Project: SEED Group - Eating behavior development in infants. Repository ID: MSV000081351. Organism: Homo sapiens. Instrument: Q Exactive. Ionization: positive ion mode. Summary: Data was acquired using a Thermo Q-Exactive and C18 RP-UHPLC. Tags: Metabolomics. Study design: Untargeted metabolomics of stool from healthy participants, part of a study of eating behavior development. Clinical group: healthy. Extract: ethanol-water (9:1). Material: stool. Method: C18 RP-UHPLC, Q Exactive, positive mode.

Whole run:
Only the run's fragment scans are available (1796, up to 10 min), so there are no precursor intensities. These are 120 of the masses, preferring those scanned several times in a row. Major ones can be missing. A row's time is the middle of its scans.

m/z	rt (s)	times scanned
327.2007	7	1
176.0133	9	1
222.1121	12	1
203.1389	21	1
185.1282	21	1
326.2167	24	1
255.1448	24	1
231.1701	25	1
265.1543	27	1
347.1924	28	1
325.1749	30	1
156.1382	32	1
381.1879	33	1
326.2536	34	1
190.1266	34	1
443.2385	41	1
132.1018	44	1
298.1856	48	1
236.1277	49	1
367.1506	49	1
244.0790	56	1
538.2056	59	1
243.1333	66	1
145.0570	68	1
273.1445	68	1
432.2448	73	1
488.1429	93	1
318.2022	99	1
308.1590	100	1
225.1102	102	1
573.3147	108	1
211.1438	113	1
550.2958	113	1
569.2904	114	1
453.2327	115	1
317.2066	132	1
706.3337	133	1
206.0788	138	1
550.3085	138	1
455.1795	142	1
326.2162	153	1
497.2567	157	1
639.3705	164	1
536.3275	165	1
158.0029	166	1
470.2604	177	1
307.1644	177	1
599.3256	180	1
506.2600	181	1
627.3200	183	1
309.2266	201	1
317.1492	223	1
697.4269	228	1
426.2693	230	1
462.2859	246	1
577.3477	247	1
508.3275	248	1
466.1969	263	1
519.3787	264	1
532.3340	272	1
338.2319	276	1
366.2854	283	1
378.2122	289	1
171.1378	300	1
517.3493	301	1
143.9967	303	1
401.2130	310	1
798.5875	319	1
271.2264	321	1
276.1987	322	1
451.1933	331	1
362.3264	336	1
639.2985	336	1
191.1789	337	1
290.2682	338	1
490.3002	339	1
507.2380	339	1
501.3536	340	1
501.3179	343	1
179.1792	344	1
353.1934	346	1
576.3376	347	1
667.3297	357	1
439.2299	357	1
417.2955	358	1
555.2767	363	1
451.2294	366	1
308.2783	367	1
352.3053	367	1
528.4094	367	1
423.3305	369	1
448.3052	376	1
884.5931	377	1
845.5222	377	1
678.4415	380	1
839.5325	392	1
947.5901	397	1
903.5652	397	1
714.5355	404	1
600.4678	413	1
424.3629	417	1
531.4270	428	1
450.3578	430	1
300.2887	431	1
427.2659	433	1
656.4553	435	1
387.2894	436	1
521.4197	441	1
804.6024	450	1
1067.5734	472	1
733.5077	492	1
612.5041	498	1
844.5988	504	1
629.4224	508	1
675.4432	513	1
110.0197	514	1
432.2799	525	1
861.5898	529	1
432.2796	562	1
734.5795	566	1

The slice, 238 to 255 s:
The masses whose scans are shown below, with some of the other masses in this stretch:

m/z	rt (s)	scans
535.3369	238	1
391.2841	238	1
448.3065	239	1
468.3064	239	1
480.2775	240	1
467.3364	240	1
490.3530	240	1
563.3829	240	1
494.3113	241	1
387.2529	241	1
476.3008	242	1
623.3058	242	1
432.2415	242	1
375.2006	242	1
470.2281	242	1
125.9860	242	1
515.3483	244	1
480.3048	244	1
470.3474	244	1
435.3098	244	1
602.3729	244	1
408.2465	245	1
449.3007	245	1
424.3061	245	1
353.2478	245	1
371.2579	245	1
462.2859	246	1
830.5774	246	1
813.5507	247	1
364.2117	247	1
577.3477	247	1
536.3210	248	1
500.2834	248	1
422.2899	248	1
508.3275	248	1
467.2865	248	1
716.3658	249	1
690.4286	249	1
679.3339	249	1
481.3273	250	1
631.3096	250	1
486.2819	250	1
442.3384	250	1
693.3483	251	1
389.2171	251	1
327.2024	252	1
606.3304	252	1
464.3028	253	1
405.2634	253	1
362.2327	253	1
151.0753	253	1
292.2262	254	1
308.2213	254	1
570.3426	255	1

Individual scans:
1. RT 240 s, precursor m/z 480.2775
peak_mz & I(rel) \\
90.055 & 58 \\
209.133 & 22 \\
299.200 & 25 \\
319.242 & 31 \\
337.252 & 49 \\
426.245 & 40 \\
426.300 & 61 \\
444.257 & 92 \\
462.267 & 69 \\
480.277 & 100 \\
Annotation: [M+H-2H2O]+ of C26H45NO7S; probably Taurocholic acid, CC(CCC(=O)NCCS(=O)(=O)O)C1CCC2C3C(O)CC4CC(O)CCC4(C)C3CC(O)C12C or a near isomer. (p = 0.82). Class: Steroids and steroid derivatives.
Candidates for C26H45NO7S [M+H-2H2O]+, with the chance of each: Taurocholic acid, CC(CCC(=O)NCCS(=O)(=O)O)C1CCC2C3C(O)CC4CC(O)CCC4(C)C3CC(O)C12C: 20%; other: 80%
Assigned peaks: 90.055 = C3H8NO2+; 209.133 = C16H17+; 299.200 = C20H27O2+; 319.242 = C24H31+; 337.252 = C24H33O+; 426.245 = C26H36NO2S+ (loss of 3 H2O); 444.257 = C26H38NO3S+ (loss of 2 H2O); 462.267 = C26H40NO4S+ (loss of H2O); 480.277 = precursor

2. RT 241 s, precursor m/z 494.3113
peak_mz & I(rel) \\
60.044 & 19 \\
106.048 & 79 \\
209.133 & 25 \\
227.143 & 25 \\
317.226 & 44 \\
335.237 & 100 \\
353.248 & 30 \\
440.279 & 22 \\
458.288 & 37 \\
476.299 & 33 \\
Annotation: C27H44NO7+; most likely C27H43NO7 as [M+H]+. No structure assigned. (p = 0.96). Class: Steroids and steroid derivatives.
Candidates for C27H43NO7 [M+H]+, with the chance of each: CC(CCC(=O)NC(CO)C(=O)O)C1CCC2C3C(=O)CC4CC(O)CCC4(C)C3CC(O)C12C (in silico): 11%; CC(CCC(=O)NC(CO)C(=O)O)C1CCC2C3C(=O)C(O)C4CC(O)CCC4(C)C3CCC12C (in silico): 3%; other: 86%
Assigned peaks: 60.044 = C2H6NO+; 209.133 = C16H17+; 227.143 = C16H19O+; 317.226 = C24H29+; 335.237 = C24H31O+; 353.248 = C24H33O2+; 440.279 = C27H38NO4+ (loss of 3 H2O); 458.288 = C27H40NO5+ (loss of 2 H2O); 476.299 = C27H42NO6+ (loss of H2O)

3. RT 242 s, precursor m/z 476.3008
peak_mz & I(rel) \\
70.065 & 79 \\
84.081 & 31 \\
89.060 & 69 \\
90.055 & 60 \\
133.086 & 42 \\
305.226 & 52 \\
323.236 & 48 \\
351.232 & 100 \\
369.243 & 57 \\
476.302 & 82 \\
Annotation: Appears at about the same time as scan 2, and together they fit one molecule, C27H43NO7, as [M+H]+ there and [M+H-H2O]+ here. The ion is then C27H42NO6+.
Assigned peaks: 70.065 = C4H8N+; 84.081 = C5H10N+; 90.055 = C3H8NO2+; 323.236 = C23H31O+; 351.232 = C24H31O2+; 369.243 = C24H33O3+; 476.302 = precursor

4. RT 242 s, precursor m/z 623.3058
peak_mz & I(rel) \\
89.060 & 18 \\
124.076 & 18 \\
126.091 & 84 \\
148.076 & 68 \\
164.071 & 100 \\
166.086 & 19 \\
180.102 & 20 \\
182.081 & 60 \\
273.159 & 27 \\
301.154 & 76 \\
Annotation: C33H43N4O8+; most likely C33H42N4O8 as [M+H]+. No structure assigned. (p = 0.85). Class: Tetrapyrroles and derivatives. This scan alone may not settle the call.
Assigned peaks: 124.076 = C7H10NO+; 126.091 = C7H12NO+; 148.076 = C9H10NO+; 164.071 = C9H10NO2+; 166.086 = C9H12NO2+; 180.102 = C10H14NO2+; 182.081 = C9H12NO3+; 273.159 = C16H21N2O2+; 301.154 = C17H21N2O3+

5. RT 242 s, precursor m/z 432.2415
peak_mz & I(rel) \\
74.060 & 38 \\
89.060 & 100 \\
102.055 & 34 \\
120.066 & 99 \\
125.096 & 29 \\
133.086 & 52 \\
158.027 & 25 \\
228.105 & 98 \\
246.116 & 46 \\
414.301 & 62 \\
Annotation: Best ion formula, uncertain: C21H38NO6S+. This scan alone may not settle the call. (p = 0.71).
Assigned peaks: 74.060 = C3H8NO+; 102.055 = C4H8NO2+; 120.066 = C4H10NO3+; 125.096 = C8H13O+; 158.027 = C6H8NO2S+; 228.105 = C11H18NO2S+; 246.116 = C11H20NO3S+

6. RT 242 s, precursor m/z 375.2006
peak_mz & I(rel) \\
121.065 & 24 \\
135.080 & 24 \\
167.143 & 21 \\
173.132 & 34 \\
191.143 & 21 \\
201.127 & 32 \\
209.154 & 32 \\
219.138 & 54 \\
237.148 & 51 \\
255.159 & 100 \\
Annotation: C18H31O8+; most likely C18H30O8 as [M+H]+. No structure assigned. (p = 0.81).
Assigned peaks: 121.065 = C8H9O+; 135.080 = C9H11O+; 167.143 = C11H19O+; 173.132 = C13H17+; 191.143 = C13H19O+; 201.127 = C14H17O+; 209.154 = C13H21O2+; 237.148 = C14H21O3+; 255.159 = C14H23O4+

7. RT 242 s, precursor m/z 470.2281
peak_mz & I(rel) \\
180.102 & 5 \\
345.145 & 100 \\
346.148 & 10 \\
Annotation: Formula candidates: C25H32N3O6+, score 0.22.

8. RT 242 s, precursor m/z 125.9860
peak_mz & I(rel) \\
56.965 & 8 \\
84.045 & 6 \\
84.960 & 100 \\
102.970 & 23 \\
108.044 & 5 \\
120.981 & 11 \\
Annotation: Reads as calcium adduct ion (CaC3H4NO2+). (p = 0.65)

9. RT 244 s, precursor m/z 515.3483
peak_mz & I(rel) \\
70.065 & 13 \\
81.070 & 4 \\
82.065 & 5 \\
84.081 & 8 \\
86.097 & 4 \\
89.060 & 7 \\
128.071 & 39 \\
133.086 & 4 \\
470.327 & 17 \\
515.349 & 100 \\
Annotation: Formula candidates: C30H47N2O5+, score 0.35. Precursor loses CH3NO to 470.327. By mass alone: 128.071 C6H10NO2+, 89.060 C4H9O2+, 86.097 C5H12N+, 84.081 C5H10N+, 82.065 C5H8N+, 81.070 C6H9+, 70.065 C4H8N+. Commonly read as 89.060 (polyethylene glycol unit), 84.081 (lysine or pipecolate immonium), 70.065 (proline immonium), though other structures fit.

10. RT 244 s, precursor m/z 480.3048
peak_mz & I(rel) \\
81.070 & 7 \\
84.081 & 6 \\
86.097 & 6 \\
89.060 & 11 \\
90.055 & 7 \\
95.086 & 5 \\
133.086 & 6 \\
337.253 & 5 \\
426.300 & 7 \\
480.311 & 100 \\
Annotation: By mass alone: 95.086 C7H11+, 90.055 C3H8NO2+, 89.060 C4H9O2+, 86.097 C5H12N+, 84.081 C5H10N+, 81.070 C6H9+. Commonly read as 89.060 (polyethylene glycol unit), 86.097 (leucine or isoleucine immonium), 84.081 (lysine or pipecolate immonium), though other structures fit.

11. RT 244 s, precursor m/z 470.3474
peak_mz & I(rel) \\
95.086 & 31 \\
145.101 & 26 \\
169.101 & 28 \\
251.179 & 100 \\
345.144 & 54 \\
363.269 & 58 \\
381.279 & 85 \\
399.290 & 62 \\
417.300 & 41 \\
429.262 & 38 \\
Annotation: C26H48NO6+; most likely C26H44O6 as [M+NH4]+. No structure assigned. (p = 0.94). Class: Steroids and steroid derivatives.
Candidates for C26H44O6 [M+NH4]+, with the chance of each: CCC1C(O)C2C(CC(O)C3(C)C2CC(O)C3C(C)CCC(=O)O)C2(C)CCC(O)CC12: 9%; CC(C=CC(C)C1CC(O)C2C1(C)CCC1C3(C)CCC(O)C(O)C3C(O)CC12O)CO: 3%; other: 88%
Assigned peaks: 95.086 = C7H11+; 145.101 = C11H13+; 169.101 = C13H13+; 251.179 = C19H23+; 381.279 = C26H37O2+; 399.290 = C26H39O3+; 417.300 = C26H41O4+ (loss of 2 H2O + NH3)

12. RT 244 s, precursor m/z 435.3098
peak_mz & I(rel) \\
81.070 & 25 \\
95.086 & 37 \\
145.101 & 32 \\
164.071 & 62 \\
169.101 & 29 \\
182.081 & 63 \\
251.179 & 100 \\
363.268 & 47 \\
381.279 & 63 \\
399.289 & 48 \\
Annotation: Appears at about the same time as scan 11, and the two masses fit one molecule, C26H44O6, as [M+NH4]+ there and [M+H-H2O]+ here. From this scan alone: Precursor loses 2 H2O to 399.289, 3 H2O to 381.279. By mass alone: 169.101 C13H13+, 145.101 C11H13+, 95.086 C7H11+, 81.070 C6H9+.

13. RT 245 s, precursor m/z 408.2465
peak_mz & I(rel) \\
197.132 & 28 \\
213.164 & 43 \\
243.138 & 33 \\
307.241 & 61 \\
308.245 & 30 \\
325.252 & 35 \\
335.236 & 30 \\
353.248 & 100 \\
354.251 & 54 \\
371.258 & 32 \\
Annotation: Best ion formula, uncertain: C19H35N3NaO5+. This ion alone may not settle the call. (p = 0.73).
Assigned peaks: 197.132 = C15H17+; 213.164 = C16H21+; 243.138 = C16H19O2+; 354.251 = C19H34N2O4+•

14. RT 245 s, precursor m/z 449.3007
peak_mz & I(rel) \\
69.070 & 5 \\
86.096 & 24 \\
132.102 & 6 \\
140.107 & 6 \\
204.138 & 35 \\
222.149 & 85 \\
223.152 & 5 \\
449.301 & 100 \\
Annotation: Best ion formula, uncertain: C25H41N2O5+. (p = 0.51).
Assigned peaks: 69.070 = C5H9+; 86.096 = C5H12N+; 132.102 = C6H14NO2+; 140.107 = C8H14NO+; 204.138 = C13H18NO+; 222.149 = C13H20NO2+; 449.301 = precursor

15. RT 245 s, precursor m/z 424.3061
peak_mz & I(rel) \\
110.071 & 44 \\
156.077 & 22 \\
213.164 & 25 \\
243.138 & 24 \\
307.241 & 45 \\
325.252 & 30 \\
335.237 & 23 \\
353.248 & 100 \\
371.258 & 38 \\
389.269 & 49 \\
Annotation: 3-alpha-7-beta-12-keto, CC(CCC(=O)O)C1CCC2C3C(O)CC4CC(O)CCC4(C)C3CC(=O)C12C or a close isomer (C24H38O5, [M+NH4]+). (p = 0.91). Class: Steroids and steroid derivatives.
Candidates for C24H38O5 [M+NH4]+, with the chance of each: 3-alpha-7-beta-12-keto, CC(CCC(=O)O)C1CCC2C3C(O)CC4CC(O)CCC4(C)C3CC(=O)C12C: 38%; other: 62%
Assigned peaks: 213.164 = C16H21+; 307.241 = C23H31+; 325.252 = C23H33O+; 335.237 = C24H31O+; 353.248 = C24H33O2+; 371.258 = C24H35O3+ (loss of 2 H2O + NH3); 389.269 = C24H37O4+ (loss of H2O + NH3)

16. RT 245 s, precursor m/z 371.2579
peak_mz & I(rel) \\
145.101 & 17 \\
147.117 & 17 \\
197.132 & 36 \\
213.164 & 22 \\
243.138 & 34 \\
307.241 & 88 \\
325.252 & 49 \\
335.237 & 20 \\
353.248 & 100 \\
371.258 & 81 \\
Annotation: Elutes with scan 15, and together they fit one molecule, C24H38O5, as [M+NH4]+ there and [M+H-2H2O]+ here. The ion is then C24H35O3+.
Assigned peaks: 145.101 = C11H13+; 147.117 = C11H15+; 197.132 = C15H17+; 213.164 = C16H21+; 243.138 = C16H19O2+; 307.241 = C23H31+ (loss of CH2O2 + H2O); 325.252 = C23H33O+ (loss of CH2O2); 335.237 = C24H31O+ (loss of 2 H2O); 353.248 = C24H33O2+ (loss of H2O); 371.258 = precursor

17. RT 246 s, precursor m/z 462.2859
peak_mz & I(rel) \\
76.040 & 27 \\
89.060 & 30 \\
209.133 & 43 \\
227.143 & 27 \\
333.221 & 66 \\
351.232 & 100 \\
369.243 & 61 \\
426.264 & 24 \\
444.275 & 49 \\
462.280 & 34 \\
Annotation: C26H40NO6+; most likely C26H39NO6 as [M+H]+. No structure assigned. (p = 0.83). Class: Steroids and steroid derivatives.
Candidates for C26H39NO6 [M+H]+, with the chance of each: CC(CCC(=O)NCC(=O)O)C1CCC2C3C(=O)CC4CC(=O)CCC4(C)C3CC(O)C12C (in silico): 17%; other: 83%
Assigned peaks: 76.040 = C2H6NO2+; 209.133 = C16H17+; 227.143 = C16H19O+; 333.221 = C24H29O+; 351.232 = C24H31O2+; 369.243 = C24H33O3+ (loss of C2H7NO3); 426.264 = C26H36NO4+ (loss of 2 H2O); 444.275 = C26H38NO5+ (loss of H2O); 462.280 = precursor

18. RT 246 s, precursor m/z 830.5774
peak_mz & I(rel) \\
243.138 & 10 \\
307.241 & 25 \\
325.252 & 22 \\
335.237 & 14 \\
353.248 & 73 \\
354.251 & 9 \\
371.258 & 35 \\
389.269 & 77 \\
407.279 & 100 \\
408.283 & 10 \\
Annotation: Appears at about the same time as scan 15, and the two masses fit one molecule, C24H38O5, as [M+NH4]+ there and [2M+NH4]+ here. Likely 3-alpha-7-beta-12-keto, CC(CCC(=O)O)C1CCC2C3C(O)CC4CC(O)CCC4(C)C3CC(=O)C12C (C24H38O5, [2M+NH4]+). (p = 0.72). Class: Steroids and steroid derivatives. This ion alone may not settle the call.
Assigned peaks: 243.138 = C16H19O2+; 307.241 = C23H31+; 325.252 = C23H33O+; 335.237 = C24H31O+; 353.248 = C24H33O2+; 371.258 = C24H35O3+; 389.269 = C24H37O4+; 407.279 = C24H39O5+

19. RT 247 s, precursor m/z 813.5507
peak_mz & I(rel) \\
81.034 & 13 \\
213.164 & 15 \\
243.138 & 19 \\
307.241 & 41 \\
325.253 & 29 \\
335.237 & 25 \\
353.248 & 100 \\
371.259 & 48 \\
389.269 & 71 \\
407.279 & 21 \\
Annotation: Comes out with scan 15, and the two masses fit one molecule, C24H38O5, as [M+NH4]+ there and [2M+H]+ here. That would make the ion C48H77O10+.
Assigned peaks: 81.034 = C5H5O+; 213.164 = C16H21+; 243.138 = C16H19O2+; 307.241 = C23H31+; 325.253 = C23H33O+; 335.237 = C24H31O+; 353.248 = C24H33O2+; 371.259 = C24H35O3+; 389.269 = C24H37O4+; 407.279 = C24H39O5+

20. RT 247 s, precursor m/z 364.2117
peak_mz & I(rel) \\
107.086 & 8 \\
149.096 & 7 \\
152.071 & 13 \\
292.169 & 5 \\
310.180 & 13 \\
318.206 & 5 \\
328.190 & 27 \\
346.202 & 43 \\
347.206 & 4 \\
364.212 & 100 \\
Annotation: C20H30NO5+; most likely C20H29NO5 as [M+H]+. No structure assigned. (p = 0.70).
Assigned peaks: 107.086 = C8H11+; 149.096 = C10H13O+; 152.071 = C8H10NO2+; 292.169 = C20H22NO+; 310.180 = C20H24NO2+ (loss of 3 H2O); 318.206 = C19H28NO3+ (loss of CH2O2); 328.190 = C20H26NO3+ (loss of 2 H2O); 346.202 = C20H28NO4+ (loss of H2O); 364.212 = precursor

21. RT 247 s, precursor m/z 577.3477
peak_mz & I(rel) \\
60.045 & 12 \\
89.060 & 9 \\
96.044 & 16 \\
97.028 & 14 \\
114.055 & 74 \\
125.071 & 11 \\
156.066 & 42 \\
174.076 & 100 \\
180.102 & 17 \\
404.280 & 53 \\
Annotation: Best ion formula, uncertain: C31H49N2O8+. (p = 0.77).
Assigned peaks: 60.045 = C2H6NO+; 96.044 = C5H6NO+; 97.028 = C5H5O2+; 114.055 = C5H8NO2+; 125.071 = C6H9N2O+; 156.066 = C7H10NO3+; 174.076 = C7H12NO4+; 180.102 = C10H14NO2+; 404.280 = C24H38NO4+

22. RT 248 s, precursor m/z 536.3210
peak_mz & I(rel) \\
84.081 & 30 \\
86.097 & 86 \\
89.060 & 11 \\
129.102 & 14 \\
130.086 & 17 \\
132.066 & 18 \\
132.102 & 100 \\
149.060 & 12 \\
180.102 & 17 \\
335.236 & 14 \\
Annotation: C29H46NO8+; most likely C29H45NO8 as [M+H]+. No structure assigned. (p = 0.77). Class: Steroids and steroid derivatives. This scan alone may not settle the call.
Assigned peaks: 84.081 = C5H10N+; 86.097 = C5H12N+; 130.086 = C6H12NO2+; 132.066 = C5H10NO3+; 132.102 = C6H14NO2+; 149.060 = C9H9O2+; 180.102 = C10H14NO2+

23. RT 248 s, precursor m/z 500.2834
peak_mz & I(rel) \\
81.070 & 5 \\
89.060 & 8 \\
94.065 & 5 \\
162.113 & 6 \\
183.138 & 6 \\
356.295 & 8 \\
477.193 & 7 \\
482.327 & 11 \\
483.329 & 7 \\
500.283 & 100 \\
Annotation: By mass alone: 162.113 C7H16NO3+, 94.065 C6H8N+, 89.060 C4H9O2+, 81.070 C6H9+. Commonly read as 89.060 (polyethylene glycol unit), though other structures fit.

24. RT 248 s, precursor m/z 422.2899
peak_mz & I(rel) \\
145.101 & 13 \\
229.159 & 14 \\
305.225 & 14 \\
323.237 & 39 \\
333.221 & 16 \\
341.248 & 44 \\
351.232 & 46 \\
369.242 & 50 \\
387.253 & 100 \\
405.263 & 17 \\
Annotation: Tentatively 3a-7,12-diketo-cholanic-acid, CC(CCC(=O)O)C1CCC2C3C(=O)CC4CC(O)CCC4(C)C3CC(=O)C12C or a related isomer (C24H36O5, [M+NH4]+). (p = 0.65). Class: Steroids and steroid derivatives.
Candidates for C24H36O5 [M+NH4]+, with the chance of each: 3a-7,12-diketo-cholanic-acid, CC(CCC(=O)O)C1CCC2C3C(=O)CC4CC(O)CCC4(C)C3CC(=O)C12C: 34%; 3alpha-Hydroxy-1,7-dioxo-5beta-cholan-24-oic Acid, CC(CCC(=O)O)C1CCC2C3C(=O)CC4CC(O)CC(=O)C4(C)C3CCC12C: 5%; CC(CCC(=O)O)C1CCC2C3CC(=O)C4CC(=O)CCC4(C)C3CC(O)C12C: 3%; other: 58%
Assigned peaks: 145.101 = C11H13+; 229.159 = C16H21O+; 305.225 = C23H29+; 323.237 = C23H31O+; 333.221 = C24H29O+; 341.248 = C23H33O2+; 351.232 = C24H31O2+; 369.242 = C24H33O3+ (loss of 2 H2O + NH3); 387.253 = C24H35O4+ (loss of H2O + NH3); 405.263 = C24H37O5+ (loss of NH3)

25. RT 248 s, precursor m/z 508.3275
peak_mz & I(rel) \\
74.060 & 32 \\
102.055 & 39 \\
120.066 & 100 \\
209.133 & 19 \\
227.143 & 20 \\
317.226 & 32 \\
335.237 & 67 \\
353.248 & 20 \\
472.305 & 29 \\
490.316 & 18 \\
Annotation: Level 3: related to the [M+H]+ ion of Thr-bMCA, CC(O)C(NC(=O)CCC(C)C1CCC2C3C(O)C(O)C4CC(O)CCC4(C)C3CCC12C)C(=O)O, with -H2 (-2.0157 Da). 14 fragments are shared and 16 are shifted. Formula C28H45NO7, [M+H]+. Likely change: two fewer hydrogens (one more ring or double bond). The formula is firmer than the structure.
Assigned peaks: 102.055 = C4H8NO2+; 120.066 = C4H10NO3+; 209.133 = C16H17+; 227.143 = C16H19O+; 472.305 = C28H42NO5+ (loss of 2 H2O)

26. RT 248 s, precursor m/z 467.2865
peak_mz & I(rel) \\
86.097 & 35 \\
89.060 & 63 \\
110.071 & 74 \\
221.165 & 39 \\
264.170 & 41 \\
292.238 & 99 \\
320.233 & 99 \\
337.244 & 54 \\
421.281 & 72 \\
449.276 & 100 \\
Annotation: Best ion formula, uncertain: C23H39N4O6+. (p = 0.69).
Assigned peaks: 86.097 = C5H12N+; 110.071 = C5H8N3+; 221.165 = C13H21N2O+; 264.170 = C14H22N3O2+; 292.238 = C17H30N3O+; 320.233 = C18H30N3O2+; 337.244 = C14H33N4O5+; 421.281 = C22H37N4O4+ (loss of CH2O2); 449.276 = C23H37N4O5+ (loss of H2O)

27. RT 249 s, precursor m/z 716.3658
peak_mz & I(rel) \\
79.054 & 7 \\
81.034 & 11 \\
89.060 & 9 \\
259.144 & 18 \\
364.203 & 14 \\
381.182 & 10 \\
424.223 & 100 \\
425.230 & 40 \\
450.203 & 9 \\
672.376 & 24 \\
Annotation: Precursor loses CO2 to 672.376. By mass alone: 89.060 C4H9O2+, 81.034 C5H5O+, 79.054 C6H7+.

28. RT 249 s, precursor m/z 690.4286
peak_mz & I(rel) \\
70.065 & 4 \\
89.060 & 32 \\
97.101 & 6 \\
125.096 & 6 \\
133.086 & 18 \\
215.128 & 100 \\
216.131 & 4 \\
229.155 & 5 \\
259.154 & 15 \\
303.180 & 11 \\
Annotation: C31H64NO15+; most likely C31H60O15 as [M+NH4]+. No structure assigned. (p = 0.95).
Candidates for C31H60O15 [M+NH4]+, with the chance of each: O=C(O)CCCCCCCC(=O)OCCOCCOCCOCCOCCOCCOCCOCCOCCOCCOCCO (in silico): 20%; other: 80%
Assigned peaks: 89.060 = C4H9O2+; 97.101 = C7H13+; 125.096 = C8H13O+; 215.128 = C11H19O4+; 259.154 = C13H23O5+; 303.180 = C15H27O6+

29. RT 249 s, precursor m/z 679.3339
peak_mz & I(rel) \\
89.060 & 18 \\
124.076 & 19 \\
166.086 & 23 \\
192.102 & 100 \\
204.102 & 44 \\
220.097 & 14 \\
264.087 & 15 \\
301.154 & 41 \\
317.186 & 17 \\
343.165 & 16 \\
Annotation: By mass alone: 124.076 C7H10NO+, 89.060 C4H9O2+. Commonly read as 89.060 (polyethylene glycol unit), though other structures fit.

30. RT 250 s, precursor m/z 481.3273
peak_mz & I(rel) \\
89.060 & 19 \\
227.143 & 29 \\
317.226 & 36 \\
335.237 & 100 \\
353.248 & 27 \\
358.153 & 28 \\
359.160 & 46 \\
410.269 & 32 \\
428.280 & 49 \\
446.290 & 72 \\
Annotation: Tentatively 7-oxo-glycodeoxycholate, CC(CCC(=O)NCC(=O)O)C1CCC2C3C(=O)CC4CC(O)CCC4(C)C3CC(O)C12C (C26H41NO6, [M+NH4]+). (p = 0.58). Class: Steroids and steroid derivatives.
Candidates for C26H41NO6 [M+NH4]+, with the chance of each: 7-oxo-glycodeoxycholate, CC(CCC(=O)NCC(=O)O)C1CCC2C3C(=O)CC4CC(O)CCC4(C)C3CC(O)C12C: 58%; other: 42%
Assigned peaks: 227.143 = C16H19O+; 317.226 = C24H29+; 335.237 = C24H31O+; 353.248 = C24H33O2+; 410.269 = C26H36NO3+; 428.280 = C26H38NO4+ (loss of 2 H2O + NH3); 446.290 = C26H40NO5+ (loss of H2O + NH3)

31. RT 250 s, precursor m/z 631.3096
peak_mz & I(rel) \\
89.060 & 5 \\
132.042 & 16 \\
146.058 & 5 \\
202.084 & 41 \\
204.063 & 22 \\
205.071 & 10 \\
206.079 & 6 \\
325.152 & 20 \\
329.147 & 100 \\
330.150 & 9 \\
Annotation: Best ion formula, uncertain: C33H44N4NaO7+. (p = 0.51).
Candidates for C33H44N4O7 [M+Na]+, with the chance of each: CCC1=C(C)C(Cc2[nH]c(Cc3[nH]c(CC4NC(=O)C(C)=C4CCO)c(C)c3CCC(=O)O)c(CCC(=O)O)c2C)NC1=O: 25%; other: 75%
Assigned peaks: 132.042 = C6H7NNaO+; 146.058 = C7H9NNaO+; 202.084 = C10H13NNaO2+; 204.063 = C9H11NNaO3+; 206.079 = C9H13NNaO3+

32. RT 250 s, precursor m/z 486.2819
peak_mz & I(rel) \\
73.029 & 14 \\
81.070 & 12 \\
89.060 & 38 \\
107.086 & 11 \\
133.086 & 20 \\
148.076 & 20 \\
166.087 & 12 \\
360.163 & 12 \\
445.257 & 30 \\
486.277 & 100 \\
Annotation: Elutes with scan 30, and together they fit one molecule, C26H41NO6, as [M+NH4]+ there and [M+Na]+ here. Without that clue: Formula candidates: C21H45NO9P+, score 0.58. The first would be C21H44NO9P as [M+H]+. Under C21H45NO9P+: assigned ions: 445.257 C19H42O9P+, 166.087 C9H12NO2+, 148.076 C9H10NO+, 107.086 C8H11+, 89.060 C4H9O2+, 81.070 C6H9+, 73.029 C3H5O2+.

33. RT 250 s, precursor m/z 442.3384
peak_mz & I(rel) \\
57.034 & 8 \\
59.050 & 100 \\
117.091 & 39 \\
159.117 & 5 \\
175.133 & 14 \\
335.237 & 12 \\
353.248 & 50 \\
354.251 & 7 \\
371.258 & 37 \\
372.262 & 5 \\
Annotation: Best ion formula, uncertain: C21H48NO8+. This ion alone may not settle the call. (p = 0.75).
Assigned peaks: 57.034 = C3H5O+; 59.050 = C3H7O+; 117.091 = C6H13O2+; 159.117 = C12H15+; 175.133 = C9H19O3+

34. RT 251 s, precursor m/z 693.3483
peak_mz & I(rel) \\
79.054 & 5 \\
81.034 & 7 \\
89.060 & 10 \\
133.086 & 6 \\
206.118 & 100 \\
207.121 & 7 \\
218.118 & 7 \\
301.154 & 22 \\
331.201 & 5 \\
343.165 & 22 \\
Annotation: By mass alone: 89.060 C4H9O2+, 81.034 C5H5O+.

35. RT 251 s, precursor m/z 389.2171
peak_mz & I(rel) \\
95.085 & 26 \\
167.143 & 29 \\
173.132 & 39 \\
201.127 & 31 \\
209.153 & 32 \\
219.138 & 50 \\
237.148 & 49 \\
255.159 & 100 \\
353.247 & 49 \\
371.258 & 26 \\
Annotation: C19H33O8+; most likely C19H32O8 as [M+H]+. No structure assigned. (p = 0.96).
Assigned peaks: 95.085 = C7H11+; 167.143 = C11H19O+; 173.132 = C13H17+; 201.127 = C14H17O+; 209.153 = C13H21O2+; 237.148 = C14H21O3+; 255.159 = C14H23O4+

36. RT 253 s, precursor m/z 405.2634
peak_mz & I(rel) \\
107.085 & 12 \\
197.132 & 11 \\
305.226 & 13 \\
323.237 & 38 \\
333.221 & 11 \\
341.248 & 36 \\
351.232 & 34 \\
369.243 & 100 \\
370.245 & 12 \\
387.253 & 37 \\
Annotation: Comes out with scan 24, and the two masses fit one molecule, C24H36O5, as [M+NH4]+ there and [M+H]+ here. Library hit: 3a-7,12-diketo-cholanic-acid; C24H36O5; [M+H]+; CC(CCC(=O)O)C1CCC2C3C(=O)CC4CC(O)CCC4(C)C3CC(=O)C12C. (Lipids and lipid-like molecules > Steroids and steroid derivatives).
Assigned peaks: 107.085 = C8H11+; 197.132 = C15H17+; 305.226 = C23H29+; 323.237 = C23H31O+; 333.221 = C24H29O+; 341.248 = C23H33O2+ (loss of CH2O2 + H2O); 351.232 = C24H31O2+ (loss of 3 H2O); 369.243 = C24H33O3+ (loss of 2 H2O); 387.253 = C24H35O4+ (loss of H2O)

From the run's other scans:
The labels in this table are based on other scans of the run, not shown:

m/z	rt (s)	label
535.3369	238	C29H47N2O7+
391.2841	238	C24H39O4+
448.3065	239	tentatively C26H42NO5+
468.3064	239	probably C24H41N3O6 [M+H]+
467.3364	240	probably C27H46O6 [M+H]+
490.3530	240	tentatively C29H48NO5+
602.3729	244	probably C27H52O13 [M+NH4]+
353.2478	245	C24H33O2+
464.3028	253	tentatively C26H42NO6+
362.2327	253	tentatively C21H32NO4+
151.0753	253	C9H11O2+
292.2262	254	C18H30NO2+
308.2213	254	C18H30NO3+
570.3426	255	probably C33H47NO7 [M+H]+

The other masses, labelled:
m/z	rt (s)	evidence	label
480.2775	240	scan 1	likely Taurocholic acid or an isomer, C26H45NO7S [M+H-2H2O]+
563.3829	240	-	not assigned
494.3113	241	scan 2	probably C27H43NO7 [M+H]+
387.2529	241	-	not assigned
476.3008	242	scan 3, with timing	probably [M+H-H2O]+ of the molecule that gives 494.3113 (C27H43NO7)
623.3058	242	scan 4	probably C33H42N4O8 [M+H]+
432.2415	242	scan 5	tentatively C21H38NO6S+
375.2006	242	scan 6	probably C18H30O8 [M+H]+
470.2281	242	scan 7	not assigned
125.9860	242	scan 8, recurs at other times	probably a calcium adduct ion (perhaps background, or a peak's tail)
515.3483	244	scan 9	not assigned
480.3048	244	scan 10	not assigned
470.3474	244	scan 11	probably C26H44O6 [M+NH4]+
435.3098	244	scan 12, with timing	probably [M+H-H2O]+ of the molecule that gives 470.3474 (C26H44O6)
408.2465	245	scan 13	tentatively C19H35N3NaO5+
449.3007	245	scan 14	tentatively C25H41N2O5+
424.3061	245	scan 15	3-alpha-7-beta-12-keto or an isomer, C24H38O5 [M+NH4]+
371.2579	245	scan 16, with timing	probably [M+H-2H2O]+ of the molecule that gives 424.3061 (3-alpha-7-beta-12-keto or an isomer)
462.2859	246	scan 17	probably C26H39NO6 [M+H]+
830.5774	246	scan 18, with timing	probably [2M+NH4]+ of the molecule that gives 424.3061 (3-alpha-7-beta-12-keto or an isomer)
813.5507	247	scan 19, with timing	probably [2M+H]+ of the molecule that gives 424.3061 (3-alpha-7-beta-12-keto or an isomer)
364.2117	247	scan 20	probably C20H29NO5 [M+H]+
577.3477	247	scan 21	tentatively C31H49N2O8+
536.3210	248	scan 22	probably C29H45NO8 [M+H]+
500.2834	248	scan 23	not assigned
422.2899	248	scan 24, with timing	probably [M+NH4]+ of the molecule that gives 405.2634 (putatively 3a-7,12-diketo-cholanic-acid)
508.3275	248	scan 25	probably C28H45NO7 [M+H]+
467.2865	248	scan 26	tentatively C23H39N4O6+
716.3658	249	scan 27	not assigned
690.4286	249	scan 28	probably C31H60O15 [M+NH4]+
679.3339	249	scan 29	not assigned
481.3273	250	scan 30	tentatively 7-oxo-glycodeoxycholate, C26H41NO6 [M+NH4]+
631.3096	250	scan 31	tentatively C33H44N4NaO7+
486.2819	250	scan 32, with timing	probably [M+Na]+ of the molecule that gives 481.3273 (tentatively 7-oxo-glycodeoxycholate)
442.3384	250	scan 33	tentatively C21H48NO8+
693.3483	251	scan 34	not assigned
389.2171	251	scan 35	probably C19H32O8 [M+H]+
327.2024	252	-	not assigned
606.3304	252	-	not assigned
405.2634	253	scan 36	putatively 3a-7,12-diketo-cholanic-acid, C24H36O5 [M+H]+

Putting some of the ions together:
- At 241 s, 2 masses probably come from one molecule, C27H43NO7: 494.3113 [M+H]+ and 476.3008 [M+H-H2O]+.
- At 244 s, 2 masses probably come from one molecule, C26H44O6: 470.3474 [M+NH4]+ and 435.3098 [M+H-H2O]+.
- At 245 s, 4 masses probably come from one molecule, 3-alpha-7-beta-12-keto or an isomer (C24H38O5): 424.3061 [M+NH4]+, 371.2579 [M+H-2H2O]+, 813.5507 [2M+H]+ and 830.5774 [2M+NH4]+.
- At 250 s, 2 masses probably come from one molecule, tentatively 7-oxo-glycodeoxycholate (C26H41NO6): 481.3273 [M+NH4]+ and 486.2819 [M+Na]+.
- At 253 s, 2 masses probably come from one molecule, putatively 3a-7,12-diketo-cholanic-acid (C24H36O5): 405.2634 [M+H]+ and 422.2899 [M+NH4]+.